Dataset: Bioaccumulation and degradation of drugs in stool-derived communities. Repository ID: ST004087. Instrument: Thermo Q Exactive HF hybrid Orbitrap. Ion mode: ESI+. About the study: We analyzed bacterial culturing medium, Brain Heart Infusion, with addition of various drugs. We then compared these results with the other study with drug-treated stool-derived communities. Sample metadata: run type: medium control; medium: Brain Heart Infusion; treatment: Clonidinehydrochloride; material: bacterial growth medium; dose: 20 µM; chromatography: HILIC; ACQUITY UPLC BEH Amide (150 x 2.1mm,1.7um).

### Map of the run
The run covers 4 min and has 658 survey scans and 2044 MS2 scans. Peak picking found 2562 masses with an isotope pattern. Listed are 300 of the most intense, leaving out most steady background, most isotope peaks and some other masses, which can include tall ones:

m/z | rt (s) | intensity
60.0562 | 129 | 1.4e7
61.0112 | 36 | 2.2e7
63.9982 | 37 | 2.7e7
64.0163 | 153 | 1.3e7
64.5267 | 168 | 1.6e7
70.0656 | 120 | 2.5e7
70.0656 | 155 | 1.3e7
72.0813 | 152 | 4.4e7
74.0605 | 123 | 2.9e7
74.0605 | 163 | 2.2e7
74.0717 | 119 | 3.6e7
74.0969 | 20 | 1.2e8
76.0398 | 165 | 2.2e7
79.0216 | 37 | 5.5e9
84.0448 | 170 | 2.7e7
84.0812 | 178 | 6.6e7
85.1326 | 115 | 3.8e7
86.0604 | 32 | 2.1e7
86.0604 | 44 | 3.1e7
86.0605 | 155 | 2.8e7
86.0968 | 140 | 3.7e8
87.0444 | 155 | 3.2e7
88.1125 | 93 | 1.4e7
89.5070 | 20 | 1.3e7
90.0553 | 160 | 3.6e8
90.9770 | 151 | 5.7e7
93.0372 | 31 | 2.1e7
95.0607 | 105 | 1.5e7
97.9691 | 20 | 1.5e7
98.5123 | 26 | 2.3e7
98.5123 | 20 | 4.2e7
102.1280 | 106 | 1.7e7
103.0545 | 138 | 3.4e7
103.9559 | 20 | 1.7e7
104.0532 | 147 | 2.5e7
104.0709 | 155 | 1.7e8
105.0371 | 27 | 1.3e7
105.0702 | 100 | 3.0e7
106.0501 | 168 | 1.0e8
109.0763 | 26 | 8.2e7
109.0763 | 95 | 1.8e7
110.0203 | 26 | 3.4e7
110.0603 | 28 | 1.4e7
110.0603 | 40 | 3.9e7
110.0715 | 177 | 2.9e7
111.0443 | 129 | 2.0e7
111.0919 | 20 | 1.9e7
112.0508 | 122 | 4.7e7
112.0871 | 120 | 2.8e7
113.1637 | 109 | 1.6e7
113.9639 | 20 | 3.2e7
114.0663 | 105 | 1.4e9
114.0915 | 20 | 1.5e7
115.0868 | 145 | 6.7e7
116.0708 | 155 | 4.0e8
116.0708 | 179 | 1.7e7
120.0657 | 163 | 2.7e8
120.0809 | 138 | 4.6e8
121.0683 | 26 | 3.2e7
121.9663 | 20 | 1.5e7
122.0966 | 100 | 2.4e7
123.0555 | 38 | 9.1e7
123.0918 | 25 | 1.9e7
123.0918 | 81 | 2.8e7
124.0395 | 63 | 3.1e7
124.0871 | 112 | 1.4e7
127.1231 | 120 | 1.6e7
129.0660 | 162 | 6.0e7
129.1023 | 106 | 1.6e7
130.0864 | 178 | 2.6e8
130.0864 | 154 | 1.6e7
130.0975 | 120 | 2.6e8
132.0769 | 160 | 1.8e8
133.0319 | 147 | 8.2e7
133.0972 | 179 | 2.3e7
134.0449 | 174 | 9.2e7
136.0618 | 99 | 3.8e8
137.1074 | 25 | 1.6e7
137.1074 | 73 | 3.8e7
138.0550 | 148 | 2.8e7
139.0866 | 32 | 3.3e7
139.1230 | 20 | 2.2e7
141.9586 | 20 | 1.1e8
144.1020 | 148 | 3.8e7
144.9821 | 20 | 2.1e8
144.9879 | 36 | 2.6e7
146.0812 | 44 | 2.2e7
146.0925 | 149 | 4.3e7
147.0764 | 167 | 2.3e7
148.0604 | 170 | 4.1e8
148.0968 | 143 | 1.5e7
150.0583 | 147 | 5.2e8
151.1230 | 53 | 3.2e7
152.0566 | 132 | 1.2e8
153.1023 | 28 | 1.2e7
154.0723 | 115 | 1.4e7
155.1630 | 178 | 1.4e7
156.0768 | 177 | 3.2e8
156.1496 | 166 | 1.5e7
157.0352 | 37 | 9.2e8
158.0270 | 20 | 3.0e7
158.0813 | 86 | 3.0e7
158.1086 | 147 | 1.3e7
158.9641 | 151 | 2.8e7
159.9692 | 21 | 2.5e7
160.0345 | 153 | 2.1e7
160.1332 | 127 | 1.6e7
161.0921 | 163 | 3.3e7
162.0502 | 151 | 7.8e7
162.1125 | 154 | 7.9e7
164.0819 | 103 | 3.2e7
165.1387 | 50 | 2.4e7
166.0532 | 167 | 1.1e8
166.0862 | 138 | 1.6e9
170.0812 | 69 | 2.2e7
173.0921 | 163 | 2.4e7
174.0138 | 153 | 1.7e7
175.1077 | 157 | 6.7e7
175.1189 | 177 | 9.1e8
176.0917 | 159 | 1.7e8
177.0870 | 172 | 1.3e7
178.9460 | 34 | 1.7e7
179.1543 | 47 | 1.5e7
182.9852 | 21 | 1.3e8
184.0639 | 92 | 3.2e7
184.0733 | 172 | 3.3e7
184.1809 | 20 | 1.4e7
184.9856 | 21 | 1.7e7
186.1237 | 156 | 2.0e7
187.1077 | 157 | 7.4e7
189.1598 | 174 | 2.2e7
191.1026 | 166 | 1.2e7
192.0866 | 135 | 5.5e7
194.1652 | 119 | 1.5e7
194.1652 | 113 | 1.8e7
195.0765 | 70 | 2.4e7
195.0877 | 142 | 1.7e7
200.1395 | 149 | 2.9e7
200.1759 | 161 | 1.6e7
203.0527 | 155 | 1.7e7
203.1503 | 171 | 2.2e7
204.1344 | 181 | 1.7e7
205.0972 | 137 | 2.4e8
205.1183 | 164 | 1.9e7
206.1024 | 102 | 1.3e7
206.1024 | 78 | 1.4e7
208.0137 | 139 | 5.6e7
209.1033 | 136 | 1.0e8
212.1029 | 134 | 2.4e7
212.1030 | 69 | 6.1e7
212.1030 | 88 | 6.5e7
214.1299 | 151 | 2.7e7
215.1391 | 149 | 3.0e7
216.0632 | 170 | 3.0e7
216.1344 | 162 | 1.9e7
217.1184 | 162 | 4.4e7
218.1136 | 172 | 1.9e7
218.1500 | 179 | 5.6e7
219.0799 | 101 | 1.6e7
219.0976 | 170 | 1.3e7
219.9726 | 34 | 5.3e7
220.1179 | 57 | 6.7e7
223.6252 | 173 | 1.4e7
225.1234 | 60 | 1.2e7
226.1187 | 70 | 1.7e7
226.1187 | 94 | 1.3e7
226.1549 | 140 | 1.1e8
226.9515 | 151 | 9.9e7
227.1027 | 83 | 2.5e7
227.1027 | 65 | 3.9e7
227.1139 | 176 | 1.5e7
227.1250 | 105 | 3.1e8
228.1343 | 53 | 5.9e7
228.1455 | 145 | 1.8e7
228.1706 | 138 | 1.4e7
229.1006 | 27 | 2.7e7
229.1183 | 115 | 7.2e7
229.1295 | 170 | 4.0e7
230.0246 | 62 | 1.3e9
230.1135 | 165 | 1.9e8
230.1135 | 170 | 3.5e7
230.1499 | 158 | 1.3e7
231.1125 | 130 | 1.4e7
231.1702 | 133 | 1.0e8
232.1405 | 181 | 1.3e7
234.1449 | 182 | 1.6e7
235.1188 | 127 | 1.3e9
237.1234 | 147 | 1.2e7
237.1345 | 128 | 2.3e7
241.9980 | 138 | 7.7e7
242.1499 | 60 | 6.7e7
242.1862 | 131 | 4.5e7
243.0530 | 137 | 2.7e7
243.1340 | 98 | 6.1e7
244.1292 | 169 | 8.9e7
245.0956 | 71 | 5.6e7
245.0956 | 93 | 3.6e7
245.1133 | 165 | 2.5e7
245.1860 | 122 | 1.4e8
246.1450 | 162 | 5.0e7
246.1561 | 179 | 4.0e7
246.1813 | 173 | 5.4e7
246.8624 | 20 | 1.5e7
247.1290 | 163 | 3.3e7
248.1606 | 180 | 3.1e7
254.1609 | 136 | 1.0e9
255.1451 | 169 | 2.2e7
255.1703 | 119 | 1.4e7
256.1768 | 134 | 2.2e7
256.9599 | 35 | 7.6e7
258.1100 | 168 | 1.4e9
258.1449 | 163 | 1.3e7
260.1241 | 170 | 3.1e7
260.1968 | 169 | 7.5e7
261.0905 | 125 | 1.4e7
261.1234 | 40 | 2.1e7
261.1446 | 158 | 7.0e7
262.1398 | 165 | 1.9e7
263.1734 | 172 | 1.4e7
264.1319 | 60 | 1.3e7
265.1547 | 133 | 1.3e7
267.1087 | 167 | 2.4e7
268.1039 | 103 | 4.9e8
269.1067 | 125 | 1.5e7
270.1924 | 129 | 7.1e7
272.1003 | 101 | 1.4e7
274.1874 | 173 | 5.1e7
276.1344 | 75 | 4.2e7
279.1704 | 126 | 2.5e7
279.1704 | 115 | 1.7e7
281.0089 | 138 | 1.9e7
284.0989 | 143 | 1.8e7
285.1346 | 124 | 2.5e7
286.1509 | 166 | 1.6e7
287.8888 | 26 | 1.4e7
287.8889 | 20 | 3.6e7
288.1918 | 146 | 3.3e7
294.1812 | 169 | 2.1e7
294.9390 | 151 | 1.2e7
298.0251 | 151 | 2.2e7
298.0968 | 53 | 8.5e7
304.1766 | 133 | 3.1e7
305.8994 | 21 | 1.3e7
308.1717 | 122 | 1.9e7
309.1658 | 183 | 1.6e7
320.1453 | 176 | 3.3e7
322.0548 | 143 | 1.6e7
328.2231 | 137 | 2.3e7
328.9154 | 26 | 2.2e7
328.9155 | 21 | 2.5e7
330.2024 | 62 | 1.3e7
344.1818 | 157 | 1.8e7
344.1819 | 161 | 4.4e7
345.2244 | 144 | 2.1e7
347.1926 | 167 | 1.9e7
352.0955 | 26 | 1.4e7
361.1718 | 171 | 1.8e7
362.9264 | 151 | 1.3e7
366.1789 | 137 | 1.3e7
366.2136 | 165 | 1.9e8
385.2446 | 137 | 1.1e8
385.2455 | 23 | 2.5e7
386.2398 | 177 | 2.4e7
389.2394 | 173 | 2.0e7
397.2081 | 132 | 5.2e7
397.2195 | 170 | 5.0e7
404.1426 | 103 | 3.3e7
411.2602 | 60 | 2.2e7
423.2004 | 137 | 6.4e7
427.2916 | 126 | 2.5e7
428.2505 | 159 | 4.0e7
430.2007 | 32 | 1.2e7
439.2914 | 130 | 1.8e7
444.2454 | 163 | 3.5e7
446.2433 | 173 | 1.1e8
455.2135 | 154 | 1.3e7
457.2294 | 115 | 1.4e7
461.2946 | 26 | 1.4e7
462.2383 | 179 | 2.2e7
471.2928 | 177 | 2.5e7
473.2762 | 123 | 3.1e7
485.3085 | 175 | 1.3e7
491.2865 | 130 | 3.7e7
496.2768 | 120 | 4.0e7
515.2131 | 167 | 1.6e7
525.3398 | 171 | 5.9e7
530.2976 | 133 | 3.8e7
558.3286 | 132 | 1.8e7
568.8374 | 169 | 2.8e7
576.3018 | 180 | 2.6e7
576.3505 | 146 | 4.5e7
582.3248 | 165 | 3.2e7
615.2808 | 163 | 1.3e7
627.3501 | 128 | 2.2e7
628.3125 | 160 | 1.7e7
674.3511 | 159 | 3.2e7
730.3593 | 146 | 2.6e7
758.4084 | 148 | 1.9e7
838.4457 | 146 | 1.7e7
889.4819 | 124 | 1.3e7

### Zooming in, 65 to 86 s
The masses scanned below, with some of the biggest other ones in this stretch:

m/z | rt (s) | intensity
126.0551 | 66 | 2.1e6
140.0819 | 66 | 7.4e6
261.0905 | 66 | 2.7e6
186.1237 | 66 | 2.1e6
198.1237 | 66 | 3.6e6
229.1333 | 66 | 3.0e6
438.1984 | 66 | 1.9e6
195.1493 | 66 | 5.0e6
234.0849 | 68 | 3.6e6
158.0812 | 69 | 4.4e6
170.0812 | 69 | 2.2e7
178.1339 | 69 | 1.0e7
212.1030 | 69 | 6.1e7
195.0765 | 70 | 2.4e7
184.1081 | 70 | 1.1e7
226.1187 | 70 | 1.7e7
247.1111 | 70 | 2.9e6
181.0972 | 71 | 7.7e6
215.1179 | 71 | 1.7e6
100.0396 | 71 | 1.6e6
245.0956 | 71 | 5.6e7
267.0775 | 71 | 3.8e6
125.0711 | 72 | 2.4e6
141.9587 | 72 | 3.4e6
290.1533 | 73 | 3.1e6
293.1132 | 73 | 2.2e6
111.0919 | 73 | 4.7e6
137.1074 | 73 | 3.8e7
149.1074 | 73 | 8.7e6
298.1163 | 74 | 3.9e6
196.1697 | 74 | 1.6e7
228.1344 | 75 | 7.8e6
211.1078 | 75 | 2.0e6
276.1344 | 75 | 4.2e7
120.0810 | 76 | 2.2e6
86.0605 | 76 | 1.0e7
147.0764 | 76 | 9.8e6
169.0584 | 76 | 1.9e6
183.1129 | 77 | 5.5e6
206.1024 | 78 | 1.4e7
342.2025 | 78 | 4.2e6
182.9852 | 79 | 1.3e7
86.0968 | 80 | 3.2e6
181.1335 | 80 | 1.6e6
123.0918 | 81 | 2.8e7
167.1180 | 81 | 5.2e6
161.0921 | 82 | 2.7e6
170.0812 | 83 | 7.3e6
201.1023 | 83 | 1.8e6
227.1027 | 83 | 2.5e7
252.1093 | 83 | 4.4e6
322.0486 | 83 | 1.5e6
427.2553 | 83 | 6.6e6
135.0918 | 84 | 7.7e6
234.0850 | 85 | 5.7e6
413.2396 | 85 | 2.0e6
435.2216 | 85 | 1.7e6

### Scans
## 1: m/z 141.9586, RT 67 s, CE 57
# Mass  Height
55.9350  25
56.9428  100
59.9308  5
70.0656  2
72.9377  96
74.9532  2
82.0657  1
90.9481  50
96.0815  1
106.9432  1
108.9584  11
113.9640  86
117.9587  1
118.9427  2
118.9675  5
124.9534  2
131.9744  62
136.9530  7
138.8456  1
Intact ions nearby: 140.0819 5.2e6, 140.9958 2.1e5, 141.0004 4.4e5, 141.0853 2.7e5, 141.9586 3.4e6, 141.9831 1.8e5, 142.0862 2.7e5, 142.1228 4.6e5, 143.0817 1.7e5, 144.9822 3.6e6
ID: Likely inorganic or metal-containing ion. (p = 0.80)

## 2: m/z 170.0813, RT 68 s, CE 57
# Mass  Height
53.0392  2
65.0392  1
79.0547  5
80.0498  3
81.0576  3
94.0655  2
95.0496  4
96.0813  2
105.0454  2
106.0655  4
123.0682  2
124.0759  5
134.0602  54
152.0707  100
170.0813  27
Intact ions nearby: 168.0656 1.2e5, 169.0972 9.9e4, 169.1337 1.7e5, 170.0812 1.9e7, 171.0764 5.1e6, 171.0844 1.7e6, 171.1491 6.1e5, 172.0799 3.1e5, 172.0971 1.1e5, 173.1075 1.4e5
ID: Level 2: pyridoxine | C8H11NO3 | [M+H]+ | Cc1ncc(CO)c(CO)c1O.
Fragment ions: 170.0813: C8H12NO3+ precursor; 152.0707: C8H10NO2+ (loss of H2O); 134.0602: C8H8NO+ (loss of 2 H2O); 124.0759: C7H10NO+ (loss of CH2O2); 106.0655: C7H8N+ (loss of CH2O2 + H2O); 96.0813: C6H10N+ (loss of C2H2O3); 95.0496: C6H7O+ (loss of C2H5NO2); 94.0655: C6H8N+ (loss of C2H4O3); 80.0498: C5H6N+ (loss of C3H6O3); 79.0547: C6H7+ (loss of C2H5NO3)

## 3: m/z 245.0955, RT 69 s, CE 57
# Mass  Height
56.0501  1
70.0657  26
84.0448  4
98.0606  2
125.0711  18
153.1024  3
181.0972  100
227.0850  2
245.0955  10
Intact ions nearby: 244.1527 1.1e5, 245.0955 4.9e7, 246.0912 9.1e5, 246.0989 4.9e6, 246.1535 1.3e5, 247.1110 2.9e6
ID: Ion formula C10H17N2O3S+; adduct and structure open. (p = 1.00).
Fragment ions: 245.0955: C10H17N2O3S+ precursor; 181.0972: C9H13N2O2+ (loss of CH4OS); 125.0711: C6H9N2O+; 70.0657: C4H8N+

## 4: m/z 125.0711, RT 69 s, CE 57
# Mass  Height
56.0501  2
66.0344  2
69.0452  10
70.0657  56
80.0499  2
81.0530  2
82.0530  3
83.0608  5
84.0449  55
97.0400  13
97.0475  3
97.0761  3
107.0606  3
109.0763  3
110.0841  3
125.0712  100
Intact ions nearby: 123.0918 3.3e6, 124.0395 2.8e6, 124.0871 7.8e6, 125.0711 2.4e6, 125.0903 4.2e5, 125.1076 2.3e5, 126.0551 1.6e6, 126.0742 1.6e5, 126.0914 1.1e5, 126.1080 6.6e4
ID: Ion formula C6H9N2O+; adduct and structure open. (p = 1.00).
Fragment ions: 125.0712: C6H9N2O+ precursor; 107.0606: C6H7N2+ (loss of H2O); 97.0761: C5H9N2+ (loss of CO); 97.0400: C4H5N2O+ (loss of C2H4); 84.0449: C4H6NO+ (loss of C2H3N); 83.0608: C4H7N2+ (loss of C2H2O); 70.0657: C4H8N+ (loss of C2HNO); 69.0452: C3H5N2+ (loss of C3H4O)

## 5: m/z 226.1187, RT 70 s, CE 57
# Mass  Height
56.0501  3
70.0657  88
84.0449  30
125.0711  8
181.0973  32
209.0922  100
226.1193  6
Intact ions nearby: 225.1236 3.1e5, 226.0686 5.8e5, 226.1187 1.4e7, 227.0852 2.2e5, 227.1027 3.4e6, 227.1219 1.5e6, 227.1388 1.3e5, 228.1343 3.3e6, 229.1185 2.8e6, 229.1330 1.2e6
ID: C10H16N3O3+; most likely C10H15N3O3 as [M+H]+. No structure assigned. (p = 0.87). Class: Carboxylic acids and derivatives.
Fragment ions: 226.1193: C10H16N3O3+ precursor; 209.0922: C10H13N2O3+ (loss of NH3); 181.0973: C9H13N2O2+ (loss of CH3NO); 125.0711: C6H9N2O+; 84.0449: C4H6NO+; 70.0657: C4H8N+
Possible structures for C10H15N3O3 [M+H]+ (probability): NC(=O)CCC1NC(=O)C2CCCN2C1=O (in silico) (0.20); NC(=O)C1CCC(=O)N2CCCC2C(=O)N1 (0.04); NC(=O)C1CCCN1C(=O)C1CCC(=O)N1 (0.03); something else (0.73)

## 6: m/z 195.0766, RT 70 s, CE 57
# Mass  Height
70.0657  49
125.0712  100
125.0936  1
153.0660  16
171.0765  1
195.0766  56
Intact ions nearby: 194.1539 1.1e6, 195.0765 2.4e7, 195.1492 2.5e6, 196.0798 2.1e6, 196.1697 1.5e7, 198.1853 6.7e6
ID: Ion formula C9H11N2O3+; adduct and structure open. (p = 1.00).
Fragment ions: 195.0766: C9H11N2O3+ precursor; 153.0660: C7H9N2O2+ (loss of C2H2O); 125.0712: C6H9N2O+ (loss of C3H2O2); 70.0657: C4H8N+

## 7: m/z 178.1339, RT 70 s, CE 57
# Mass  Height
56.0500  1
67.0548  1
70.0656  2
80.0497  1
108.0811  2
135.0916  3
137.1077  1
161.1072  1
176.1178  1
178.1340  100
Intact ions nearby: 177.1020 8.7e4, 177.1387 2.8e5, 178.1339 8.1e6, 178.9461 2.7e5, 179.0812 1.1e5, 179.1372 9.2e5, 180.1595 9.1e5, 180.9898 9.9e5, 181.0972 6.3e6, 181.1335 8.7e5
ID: Ion formula C10H16N3+; adduct and structure open. (p = 1.00).
Fragment ions: 178.1340: C10H16N3+ precursor; 161.1072: C10H13N2+ (loss of NH3); 137.1077: C8H13N2+ (loss of C2H3N); 135.0916: C8H11N2+ (loss of C2H5N); 108.0811: C7H10N+ (loss of C3H6N2); 80.0497: C5H6N+ (loss of C5H10N2); 70.0656: C4H8N+; 67.0548: C5H7+; 56.0500: C3H6N+

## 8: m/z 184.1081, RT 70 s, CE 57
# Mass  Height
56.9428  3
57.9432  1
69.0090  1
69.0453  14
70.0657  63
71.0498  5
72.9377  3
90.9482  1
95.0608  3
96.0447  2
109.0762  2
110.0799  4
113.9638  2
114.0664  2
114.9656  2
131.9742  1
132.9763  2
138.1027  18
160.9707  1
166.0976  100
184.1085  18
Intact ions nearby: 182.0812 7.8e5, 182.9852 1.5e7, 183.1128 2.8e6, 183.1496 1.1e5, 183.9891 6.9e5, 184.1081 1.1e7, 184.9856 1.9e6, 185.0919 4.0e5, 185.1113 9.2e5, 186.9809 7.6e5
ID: Ion formula C8H14N3O2+; adduct and structure open. (p = 0.99).
Fragment ions: 184.1085: C8H14N3O2+ precursor; 166.0976: C8H12N3O+ (loss of H2O); 138.1027: C7H12N3+ (loss of CH2O2); 71.0498: C4H7O+; 70.0657: C4H8N+; 69.0453: C3H5N2+

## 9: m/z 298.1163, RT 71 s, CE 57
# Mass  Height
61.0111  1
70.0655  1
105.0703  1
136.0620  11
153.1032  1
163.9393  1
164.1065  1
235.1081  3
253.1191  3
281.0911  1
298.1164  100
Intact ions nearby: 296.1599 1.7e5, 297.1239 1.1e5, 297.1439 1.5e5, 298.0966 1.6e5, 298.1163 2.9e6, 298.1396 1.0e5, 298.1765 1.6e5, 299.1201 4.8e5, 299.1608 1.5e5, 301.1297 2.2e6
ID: Ion formula C14H17N3NaO3+; adduct and structure open. Another ion of the same compound would help confirm this. (p = 0.98).
Fragment ions: 298.1164: C14H17N3NaO3+ precursor; 281.0911: C14H14N2NaO3+ (loss of NH3); 253.1191: C13H16N3NaO+•; 235.1081: C12H15N2O3+ (loss of C2H2NNa); 164.1065: C10H14NO+; 153.1032: C8H13N2O+; 105.0703: C8H9+; 70.0655: C4H8N+

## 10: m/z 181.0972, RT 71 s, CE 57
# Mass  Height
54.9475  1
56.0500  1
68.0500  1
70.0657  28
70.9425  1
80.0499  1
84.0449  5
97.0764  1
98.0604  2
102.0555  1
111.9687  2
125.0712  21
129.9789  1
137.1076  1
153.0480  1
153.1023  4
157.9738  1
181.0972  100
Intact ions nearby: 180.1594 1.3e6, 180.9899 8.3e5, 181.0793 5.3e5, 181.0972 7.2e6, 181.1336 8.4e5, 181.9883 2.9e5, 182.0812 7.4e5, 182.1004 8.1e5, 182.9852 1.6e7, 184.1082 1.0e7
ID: Elutes with scan 5, whose fragments include this mass, so it may be a piece broken off in the ion source. From this scan alone: Ion formula C9H13N2O2+; adduct and structure open. May be an in-source fragment. (p = 0.99).
Fragment ions: 181.0972: C9H13N2O2+ precursor; 153.1023: C8H13N2O+ (loss of CO); 125.0712: C6H9N2O+ (loss of C3H4O); 98.0604: C5H8NO+ (loss of C4H5NO); 84.0449: C4H6NO+ (loss of C5H7NO); 70.0657: C4H8N+

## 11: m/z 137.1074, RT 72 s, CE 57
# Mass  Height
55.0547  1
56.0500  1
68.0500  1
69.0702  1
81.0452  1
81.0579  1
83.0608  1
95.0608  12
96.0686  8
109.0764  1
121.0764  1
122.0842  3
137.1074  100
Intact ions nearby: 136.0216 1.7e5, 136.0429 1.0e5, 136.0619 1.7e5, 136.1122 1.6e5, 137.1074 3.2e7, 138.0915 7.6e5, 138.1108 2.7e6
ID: Ion formula C8H13N2+; adduct and structure open. (p = 1.00).
Fragment ions: 137.1074: C8H13N2+ precursor; 122.0842: C7H10N2+•; 121.0764: C7H9N2+ (loss of CH4); 109.0764: C6H9N2+ (loss of C2H4); 95.0608: C5H7N2+ (loss of C3H6); 83.0608: C4H7N2+ (loss of C4H6); 81.0452: C4H5N2+ (loss of C4H8); 69.0702: C5H9+ (loss of C3H4N2); 68.0500: C4H6N+ (loss of C4H7N); 56.0500: C3H6N+ (loss of C5H7N); 55.0547: C4H7+ (loss of C4H6N2)

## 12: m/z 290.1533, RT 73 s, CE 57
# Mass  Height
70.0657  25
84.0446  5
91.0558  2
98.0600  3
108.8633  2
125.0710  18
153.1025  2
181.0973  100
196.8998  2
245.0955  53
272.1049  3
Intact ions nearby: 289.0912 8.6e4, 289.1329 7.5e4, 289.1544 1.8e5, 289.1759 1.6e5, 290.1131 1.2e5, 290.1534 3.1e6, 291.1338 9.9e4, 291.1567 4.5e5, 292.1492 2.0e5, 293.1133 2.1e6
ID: Ion formula probably C12H24N3O3S+. (p = 0.62).
Fragment ions: 245.0955: C10H17N2O3S+ (loss of C2H7N); 181.0973: C9H13N2O2+; 125.0710: C6H9N2O+; 84.0446: C4H6NO+; 70.0657: C4H8N+

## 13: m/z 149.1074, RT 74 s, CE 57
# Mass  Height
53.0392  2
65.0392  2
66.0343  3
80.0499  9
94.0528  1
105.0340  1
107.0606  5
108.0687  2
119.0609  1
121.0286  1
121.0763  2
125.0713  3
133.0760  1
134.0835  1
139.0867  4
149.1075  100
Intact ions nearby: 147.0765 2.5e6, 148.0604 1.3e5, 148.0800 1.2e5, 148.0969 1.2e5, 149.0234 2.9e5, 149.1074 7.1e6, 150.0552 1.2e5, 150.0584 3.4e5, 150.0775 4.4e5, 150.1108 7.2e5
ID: Ion formula C9H13N2+; adduct and structure open. (p = 0.96).
Fragment ions: 149.1075: C9H13N2+ precursor; 133.0760: C8H9N2+ (loss of CH4); 121.0763: C7H9N2+ (loss of C2H4); 119.0609: C7H7N2+ (loss of C2H6); 108.0687: C6H8N2+•; 107.0606: C6H7N2+ (loss of C3H6); 94.0528: C5H6N2+•; 80.0499: C5H6N+ (loss of C4H7N); 66.0343: C4H4N+ (loss of C5H9N); 65.0392: C5H5+ (loss of C4H8N2); 53.0392: C4H5+ (loss of C5H8N2)

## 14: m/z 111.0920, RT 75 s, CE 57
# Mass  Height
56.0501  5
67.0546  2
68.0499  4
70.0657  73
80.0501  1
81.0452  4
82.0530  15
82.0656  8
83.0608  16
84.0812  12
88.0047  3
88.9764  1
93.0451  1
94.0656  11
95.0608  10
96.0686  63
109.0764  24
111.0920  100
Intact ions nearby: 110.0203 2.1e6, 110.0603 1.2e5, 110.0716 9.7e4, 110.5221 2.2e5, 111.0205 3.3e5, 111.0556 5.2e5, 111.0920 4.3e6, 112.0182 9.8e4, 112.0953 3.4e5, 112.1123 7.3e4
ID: Ion formula C6H11N2+; adduct and structure open. (p = 1.00).
Fragment ions: 111.0920: C6H11N2+ precursor; 95.0608: C5H7N2+ (loss of CH4); 94.0656: C6H8N+ (loss of NH3); 84.0812: C5H10N+ (loss of HCN); 83.0608: C4H7N2+ (loss of C2H4); 82.0656: C5H8N+ (loss of CH3N); 81.0452: C4H5N2+ (loss of C2H6); 70.0657: C4H8N+ (loss of C2H3N); 68.0499: C4H6N+ (loss of C2H5N); 56.0501: C3H6N+ (loss of C3H5N)

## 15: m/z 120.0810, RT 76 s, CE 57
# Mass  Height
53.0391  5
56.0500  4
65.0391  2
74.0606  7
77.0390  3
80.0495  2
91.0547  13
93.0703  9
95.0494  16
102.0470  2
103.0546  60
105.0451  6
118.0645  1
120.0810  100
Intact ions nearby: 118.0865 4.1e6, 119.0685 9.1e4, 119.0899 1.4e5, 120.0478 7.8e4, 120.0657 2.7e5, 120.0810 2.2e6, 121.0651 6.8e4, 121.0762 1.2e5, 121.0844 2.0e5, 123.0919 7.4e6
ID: Ion formula C8H10N+; adduct and structure open. May be an in-source fragment. (p = 1.00).
Fragment ions: 120.0810: C8H10N+ precursor; 103.0546: C8H7+ (loss of NH3); 93.0703: C7H9+ (loss of HCN); 91.0547: C7H7+ (loss of CH3N); 77.0390: C6H5+ (loss of C2H5N); 56.0500: C3H6N+ (loss of C5H4); 53.0391: C4H5+ (loss of C4H5N)

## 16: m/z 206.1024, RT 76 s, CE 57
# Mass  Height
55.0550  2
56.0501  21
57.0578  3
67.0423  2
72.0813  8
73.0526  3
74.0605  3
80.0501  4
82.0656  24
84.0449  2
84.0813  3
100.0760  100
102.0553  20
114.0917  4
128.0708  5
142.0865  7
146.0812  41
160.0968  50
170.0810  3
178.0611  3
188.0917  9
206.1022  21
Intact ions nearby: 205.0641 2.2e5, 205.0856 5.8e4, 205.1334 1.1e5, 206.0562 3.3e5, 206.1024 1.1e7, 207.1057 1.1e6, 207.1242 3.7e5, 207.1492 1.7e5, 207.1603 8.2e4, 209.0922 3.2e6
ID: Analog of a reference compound (CC(=O)OC(C)C(NC(C)C(O)O)C(=O)O); mass difference -30.0106, -CH2O. 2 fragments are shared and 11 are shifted. Formula C8H15NO5, [M+H]+. Treat the relationship as a lead only.
Fragment ions: 206.1022: C8H16NO5+ precursor; 188.0917: C8H14NO4+ (loss of H2O); 160.0968: C7H14NO3+ (loss of CH2O2); 146.0812: C6H12NO3+ (loss of C2H4O2); 142.0865: C7H12NO2+ (loss of CH2O2 + H2O); 128.0708: C6H10NO2+ (loss of C2H6O3); 102.0553: C4H8NO2+; 100.0760: C5H10NO+; 84.0813: C5H10N+; 84.0449: C4H6NO+; 82.0656: C5H8N+; 74.0605: C3H8NO+; 56.0501: C3H6N+

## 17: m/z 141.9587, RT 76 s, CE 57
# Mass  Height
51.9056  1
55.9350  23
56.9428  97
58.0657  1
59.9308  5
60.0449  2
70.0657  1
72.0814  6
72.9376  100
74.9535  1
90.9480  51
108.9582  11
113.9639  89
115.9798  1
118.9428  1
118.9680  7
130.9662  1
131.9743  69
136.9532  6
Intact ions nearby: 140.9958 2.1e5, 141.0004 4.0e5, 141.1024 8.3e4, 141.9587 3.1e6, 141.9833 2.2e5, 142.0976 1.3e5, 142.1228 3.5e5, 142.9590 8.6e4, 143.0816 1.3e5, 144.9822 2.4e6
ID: Likely inorganic or metal-containing ion. (p = 0.80)

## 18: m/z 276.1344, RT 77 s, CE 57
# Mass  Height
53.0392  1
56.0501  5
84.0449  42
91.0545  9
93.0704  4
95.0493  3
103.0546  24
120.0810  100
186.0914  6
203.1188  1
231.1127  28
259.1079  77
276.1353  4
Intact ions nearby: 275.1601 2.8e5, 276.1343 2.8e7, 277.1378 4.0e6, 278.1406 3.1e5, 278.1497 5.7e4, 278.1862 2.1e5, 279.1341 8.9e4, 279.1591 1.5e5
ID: Ion formula C14H18N3O3+; adduct and structure open. (p = 1.00).
Fragment ions: 276.1353: C14H18N3O3+ precursor; 259.1079: C14H15N2O3+ (loss of NH3); 231.1127: C13H15N2O2+ (loss of CH3NO); 186.0914: C12H12NO+ (loss of C2H6N2O2); 120.0810: C8H10N+; 103.0546: C8H7+; 93.0704: C7H9+; 91.0545: C7H7+; 84.0449: C4H6NO+; 56.0501: C3H6N+

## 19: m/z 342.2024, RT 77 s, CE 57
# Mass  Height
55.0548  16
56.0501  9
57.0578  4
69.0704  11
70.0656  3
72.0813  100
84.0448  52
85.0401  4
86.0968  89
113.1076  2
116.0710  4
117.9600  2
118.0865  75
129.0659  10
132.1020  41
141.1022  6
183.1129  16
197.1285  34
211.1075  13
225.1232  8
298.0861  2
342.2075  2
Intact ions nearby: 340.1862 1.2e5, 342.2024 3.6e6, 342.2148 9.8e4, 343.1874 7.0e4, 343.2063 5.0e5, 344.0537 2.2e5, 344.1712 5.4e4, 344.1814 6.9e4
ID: Ion formula C16H28N3O5+; adduct and structure open. (p = 1.00).
Fragment ions: 225.1232: C11H17N2O3+; 211.1075: C10H15N2O3+; 197.1285: C10H17N2O2+; 183.1129: C9H15N2O2+; 141.1022: C7H13N2O+; 132.1020: C6H14NO2+; 129.0659: C5H9N2O2+; 118.0865: C5H12NO2+; 86.0968: C5H12N+; 85.0401: C3H5N2O+; 84.0448: C4H6NO+; 72.0813: C4H10N+; 69.0704: C5H9+; 56.0501: C3H6N+; 55.0548: C4H7+
Possible structures (probability): Glu-Ile-Val, CCC(C)C(NC(=O)C(N)CCC(=O)O)C(=O)NC(C(=O)O)C(C)C as [M+H-H2O]+ (0.11); CCC(C)C(NC(=O)C1CCC(=O)N1)C(=O)NC(C(=O)O)C(C)C as [M+H]+ (in silico) (0.09); something else (0.80)

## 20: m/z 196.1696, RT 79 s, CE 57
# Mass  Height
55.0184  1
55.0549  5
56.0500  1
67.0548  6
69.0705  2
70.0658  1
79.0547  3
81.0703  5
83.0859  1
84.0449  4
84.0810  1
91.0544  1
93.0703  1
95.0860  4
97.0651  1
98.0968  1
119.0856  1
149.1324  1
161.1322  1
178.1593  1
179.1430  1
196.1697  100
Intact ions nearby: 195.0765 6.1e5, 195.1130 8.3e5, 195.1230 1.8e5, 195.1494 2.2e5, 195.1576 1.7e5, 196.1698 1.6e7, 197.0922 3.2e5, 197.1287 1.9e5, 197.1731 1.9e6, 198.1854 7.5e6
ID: C12H22NO+; most likely C12H21NO as [M+H]+. No structure assigned. (p = 0.75).
Fragment ions: 196.1697: C12H22NO+ precursor; 179.1430: C12H19O+ (loss of NH3); 178.1593: C12H20N+ (loss of H2O); 161.1322: C12H17+ (loss of H2O + NH3); 149.1324: C11H17+ (loss of CH5NO); 119.0856: C9H11+; 98.0968: C6H12N+ (loss of C6H10O); 97.0651: C6H9O+ (loss of C6H13N); 95.0860: C7H11+; 93.0703: C7H9+; 91.0544: C7H7+; 84.0810: C5H10N+; 84.0449: C4H6NO+; 83.0859: C6H11+; 81.0703: C6H9+; 79.0547: C6H7+; 70.0658: C4H8N+; 69.0705: C5H9+; 67.0548: C5H7+; 56.0500: C3H6N+; 55.0549: C4H7+; 55.0184: C3H3O+
Possible structures for C12H21NO [M+H]+ (probability): 5-[(E)-oct-1-enyl]pyrrolidin-2-one, CCCCCCC=CC1CCC(=O)N1 (0.16); something else (0.84)

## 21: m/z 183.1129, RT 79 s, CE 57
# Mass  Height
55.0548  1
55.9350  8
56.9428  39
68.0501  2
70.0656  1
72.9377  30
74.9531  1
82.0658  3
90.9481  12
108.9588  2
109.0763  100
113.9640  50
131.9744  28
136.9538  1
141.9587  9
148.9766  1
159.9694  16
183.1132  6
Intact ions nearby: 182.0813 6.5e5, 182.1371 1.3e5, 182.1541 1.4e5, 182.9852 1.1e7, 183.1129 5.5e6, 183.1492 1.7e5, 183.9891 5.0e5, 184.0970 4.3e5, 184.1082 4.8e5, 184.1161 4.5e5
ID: Likely inorganic or metal-containing ion. This scan alone may not settle the call. (p = 0.78) The spectrum may be mixed.

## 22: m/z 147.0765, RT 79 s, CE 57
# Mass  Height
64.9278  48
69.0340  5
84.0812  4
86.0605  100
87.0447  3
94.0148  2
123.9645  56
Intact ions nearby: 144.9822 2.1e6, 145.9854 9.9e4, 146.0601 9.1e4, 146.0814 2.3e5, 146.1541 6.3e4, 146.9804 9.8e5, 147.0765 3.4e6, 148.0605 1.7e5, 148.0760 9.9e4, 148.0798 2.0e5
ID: [M+H]+ of C5H10N2O3; best candidate, uncertain: 4-Ureido-butyric acid, NC(=O)NCCCC(=O)O. Much of the strong signal is not assigned to this ion.

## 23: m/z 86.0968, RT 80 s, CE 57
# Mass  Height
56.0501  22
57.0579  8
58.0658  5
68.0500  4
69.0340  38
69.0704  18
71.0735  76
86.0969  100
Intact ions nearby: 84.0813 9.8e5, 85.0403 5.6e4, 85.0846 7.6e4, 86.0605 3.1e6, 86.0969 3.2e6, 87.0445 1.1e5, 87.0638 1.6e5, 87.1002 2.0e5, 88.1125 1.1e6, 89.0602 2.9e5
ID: Ion formula probably C5H12N+. (p = 0.84) The spectrum may be mixed.
Fragment ions: 86.0969: C5H12N+ precursor; 69.0704: C5H9+ (loss of NH3); 58.0658: C3H8N+ (loss of C2H4); 56.0501: C3H6N+ (loss of C2H6)
Possible structures (probability): n,n,n-trimethylethenaminium, C=C[N+](C)(C)C as [M]+ (0.17); diethyl(methanidylidene)azanium, [CH-]=[N+](CC)CC as [M+H]+ (0.07); N-ethenyl-N-methylethanamine, C=CN(C)CC as [M+H]+ (0.03); something else (0.73)

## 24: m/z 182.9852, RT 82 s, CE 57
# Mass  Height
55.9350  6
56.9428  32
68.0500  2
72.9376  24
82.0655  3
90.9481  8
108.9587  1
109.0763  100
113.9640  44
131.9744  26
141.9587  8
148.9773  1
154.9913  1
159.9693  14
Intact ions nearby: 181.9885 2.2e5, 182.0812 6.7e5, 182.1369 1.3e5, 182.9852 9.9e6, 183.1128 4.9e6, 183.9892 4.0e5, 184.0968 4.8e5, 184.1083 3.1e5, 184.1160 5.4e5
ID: Likely inorganic or metal-containing ion. (p = 0.80)

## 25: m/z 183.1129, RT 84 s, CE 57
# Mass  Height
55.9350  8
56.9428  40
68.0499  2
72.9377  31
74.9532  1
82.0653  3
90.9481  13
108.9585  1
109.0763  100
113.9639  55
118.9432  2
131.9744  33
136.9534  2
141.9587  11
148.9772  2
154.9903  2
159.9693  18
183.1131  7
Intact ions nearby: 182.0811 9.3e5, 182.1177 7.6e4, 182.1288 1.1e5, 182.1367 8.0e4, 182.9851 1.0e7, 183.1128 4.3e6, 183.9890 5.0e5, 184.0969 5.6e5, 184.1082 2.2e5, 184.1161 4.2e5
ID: Likely inorganic or metal-containing ion. This scan alone may not settle the call. (p = 0.78) The spectrum may be mixed.

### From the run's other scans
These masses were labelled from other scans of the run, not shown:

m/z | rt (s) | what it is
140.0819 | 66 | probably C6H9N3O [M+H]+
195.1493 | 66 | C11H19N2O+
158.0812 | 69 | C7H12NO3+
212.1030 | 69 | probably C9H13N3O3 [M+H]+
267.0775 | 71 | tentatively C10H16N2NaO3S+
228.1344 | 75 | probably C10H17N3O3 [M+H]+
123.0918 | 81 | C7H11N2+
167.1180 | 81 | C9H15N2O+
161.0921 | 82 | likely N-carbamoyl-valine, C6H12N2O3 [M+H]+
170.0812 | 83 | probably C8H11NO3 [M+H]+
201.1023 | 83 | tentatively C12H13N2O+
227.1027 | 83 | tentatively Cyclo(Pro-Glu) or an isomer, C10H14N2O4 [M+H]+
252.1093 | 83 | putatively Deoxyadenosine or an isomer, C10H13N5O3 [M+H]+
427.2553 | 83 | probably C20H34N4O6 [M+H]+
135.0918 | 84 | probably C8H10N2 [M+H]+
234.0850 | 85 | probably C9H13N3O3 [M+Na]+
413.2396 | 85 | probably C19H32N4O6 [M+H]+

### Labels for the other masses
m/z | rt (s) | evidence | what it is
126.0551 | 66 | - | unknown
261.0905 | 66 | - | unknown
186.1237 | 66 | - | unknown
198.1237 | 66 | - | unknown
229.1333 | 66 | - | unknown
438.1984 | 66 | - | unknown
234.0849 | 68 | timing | probably [M+Na]+ of the molecule that gives 212.1030 (C9H13N3O3)
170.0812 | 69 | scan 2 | putatively pyridoxine, C8H11NO3 [M+H]+
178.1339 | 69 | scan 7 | C10H16N3+
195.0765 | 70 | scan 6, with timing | probably [M+H-NH3]+ of the molecule that gives 212.1030 (C9H13N3O3)
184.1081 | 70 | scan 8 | C8H14N3O2+
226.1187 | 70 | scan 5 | probably C10H15N3O3 [M+H]+
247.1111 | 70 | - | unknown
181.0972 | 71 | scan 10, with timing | C9H13N2O2+, probably an in-source fragment of the molecule that gives 226.1187 (C10H15N3O3)
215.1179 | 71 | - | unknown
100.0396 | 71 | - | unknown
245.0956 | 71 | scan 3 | C10H17N2O3S+
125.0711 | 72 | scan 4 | C6H9N2O+
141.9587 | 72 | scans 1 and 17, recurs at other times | probably an inorganic or metal-containing ion (perhaps background, or a peak's tail)
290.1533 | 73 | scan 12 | tentatively C12H24N3O3S+
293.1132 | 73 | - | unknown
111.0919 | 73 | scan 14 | C6H11N2+
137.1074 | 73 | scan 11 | C8H13N2+
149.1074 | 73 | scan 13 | C9H13N2+
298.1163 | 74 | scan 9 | probably C14H17N3NaO3+
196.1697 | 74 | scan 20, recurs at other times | probably C12H21NO [M+H]+ (perhaps background, or a peak's tail)
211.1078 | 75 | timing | probably [M+H-NH3]+ of the molecule that gives 228.1344 (C10H17N3O3)
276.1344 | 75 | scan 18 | C14H18N3O3+
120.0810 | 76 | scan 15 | C8H10N+
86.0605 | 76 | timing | probably an in-source fragment of the molecule that gives 147.0764 (tentatively 4-Ureido-butyric acid)
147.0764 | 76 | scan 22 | tentatively 4-Ureido-butyric acid, C5H10N2O3 [M+H]+ (the spectrum may be mixed)
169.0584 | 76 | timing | probably [M+Na]+ of the molecule that gives 147.0764 (tentatively 4-Ureido-butyric acid)
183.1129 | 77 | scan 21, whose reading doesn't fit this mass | unknown
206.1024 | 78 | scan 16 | probably C8H15NO5 [M+H]+
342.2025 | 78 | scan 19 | C16H28N3O5+
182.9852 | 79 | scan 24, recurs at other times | probably an inorganic or metal-containing ion (perhaps background, or a peak's tail)
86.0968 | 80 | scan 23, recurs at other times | tentatively C5H12N+ (the spectrum may be mixed) (perhaps background, or a peak's tail)
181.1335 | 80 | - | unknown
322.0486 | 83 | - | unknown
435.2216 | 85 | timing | probably [M+Na]+ of the molecule that gives 413.2396 (C19H32N4O6)

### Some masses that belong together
- At 69 s, 3 masses probably come from one molecule, C9H13N3O3: 212.1030 [M+H]+, 234.0849 [M+Na]+ and 195.0765 [M+H-NH3]+.
- At 70 s, 2 masses probably come from one molecule, C10H15N3O3: 226.1187 [M+H]+ and 181.0972 fragment.
- At 75 s, 2 masses probably come from one molecule, C10H17N3O3: 228.1344 [M+H]+ and 211.1078 [M+H-NH3]+.
- At 76 s, 3 masses probably come from one molecule, tentatively 4-Ureido-butyric acid (C5H10N2O3): 147.0764 [M+H]+, 169.0584 [M+Na]+ and 86.0605 fragment.
- At 85 s, 2 masses probably come from one molecule, C19H32N4O6: 413.2396 [M+H]+ and 435.2216 [M+Na]+.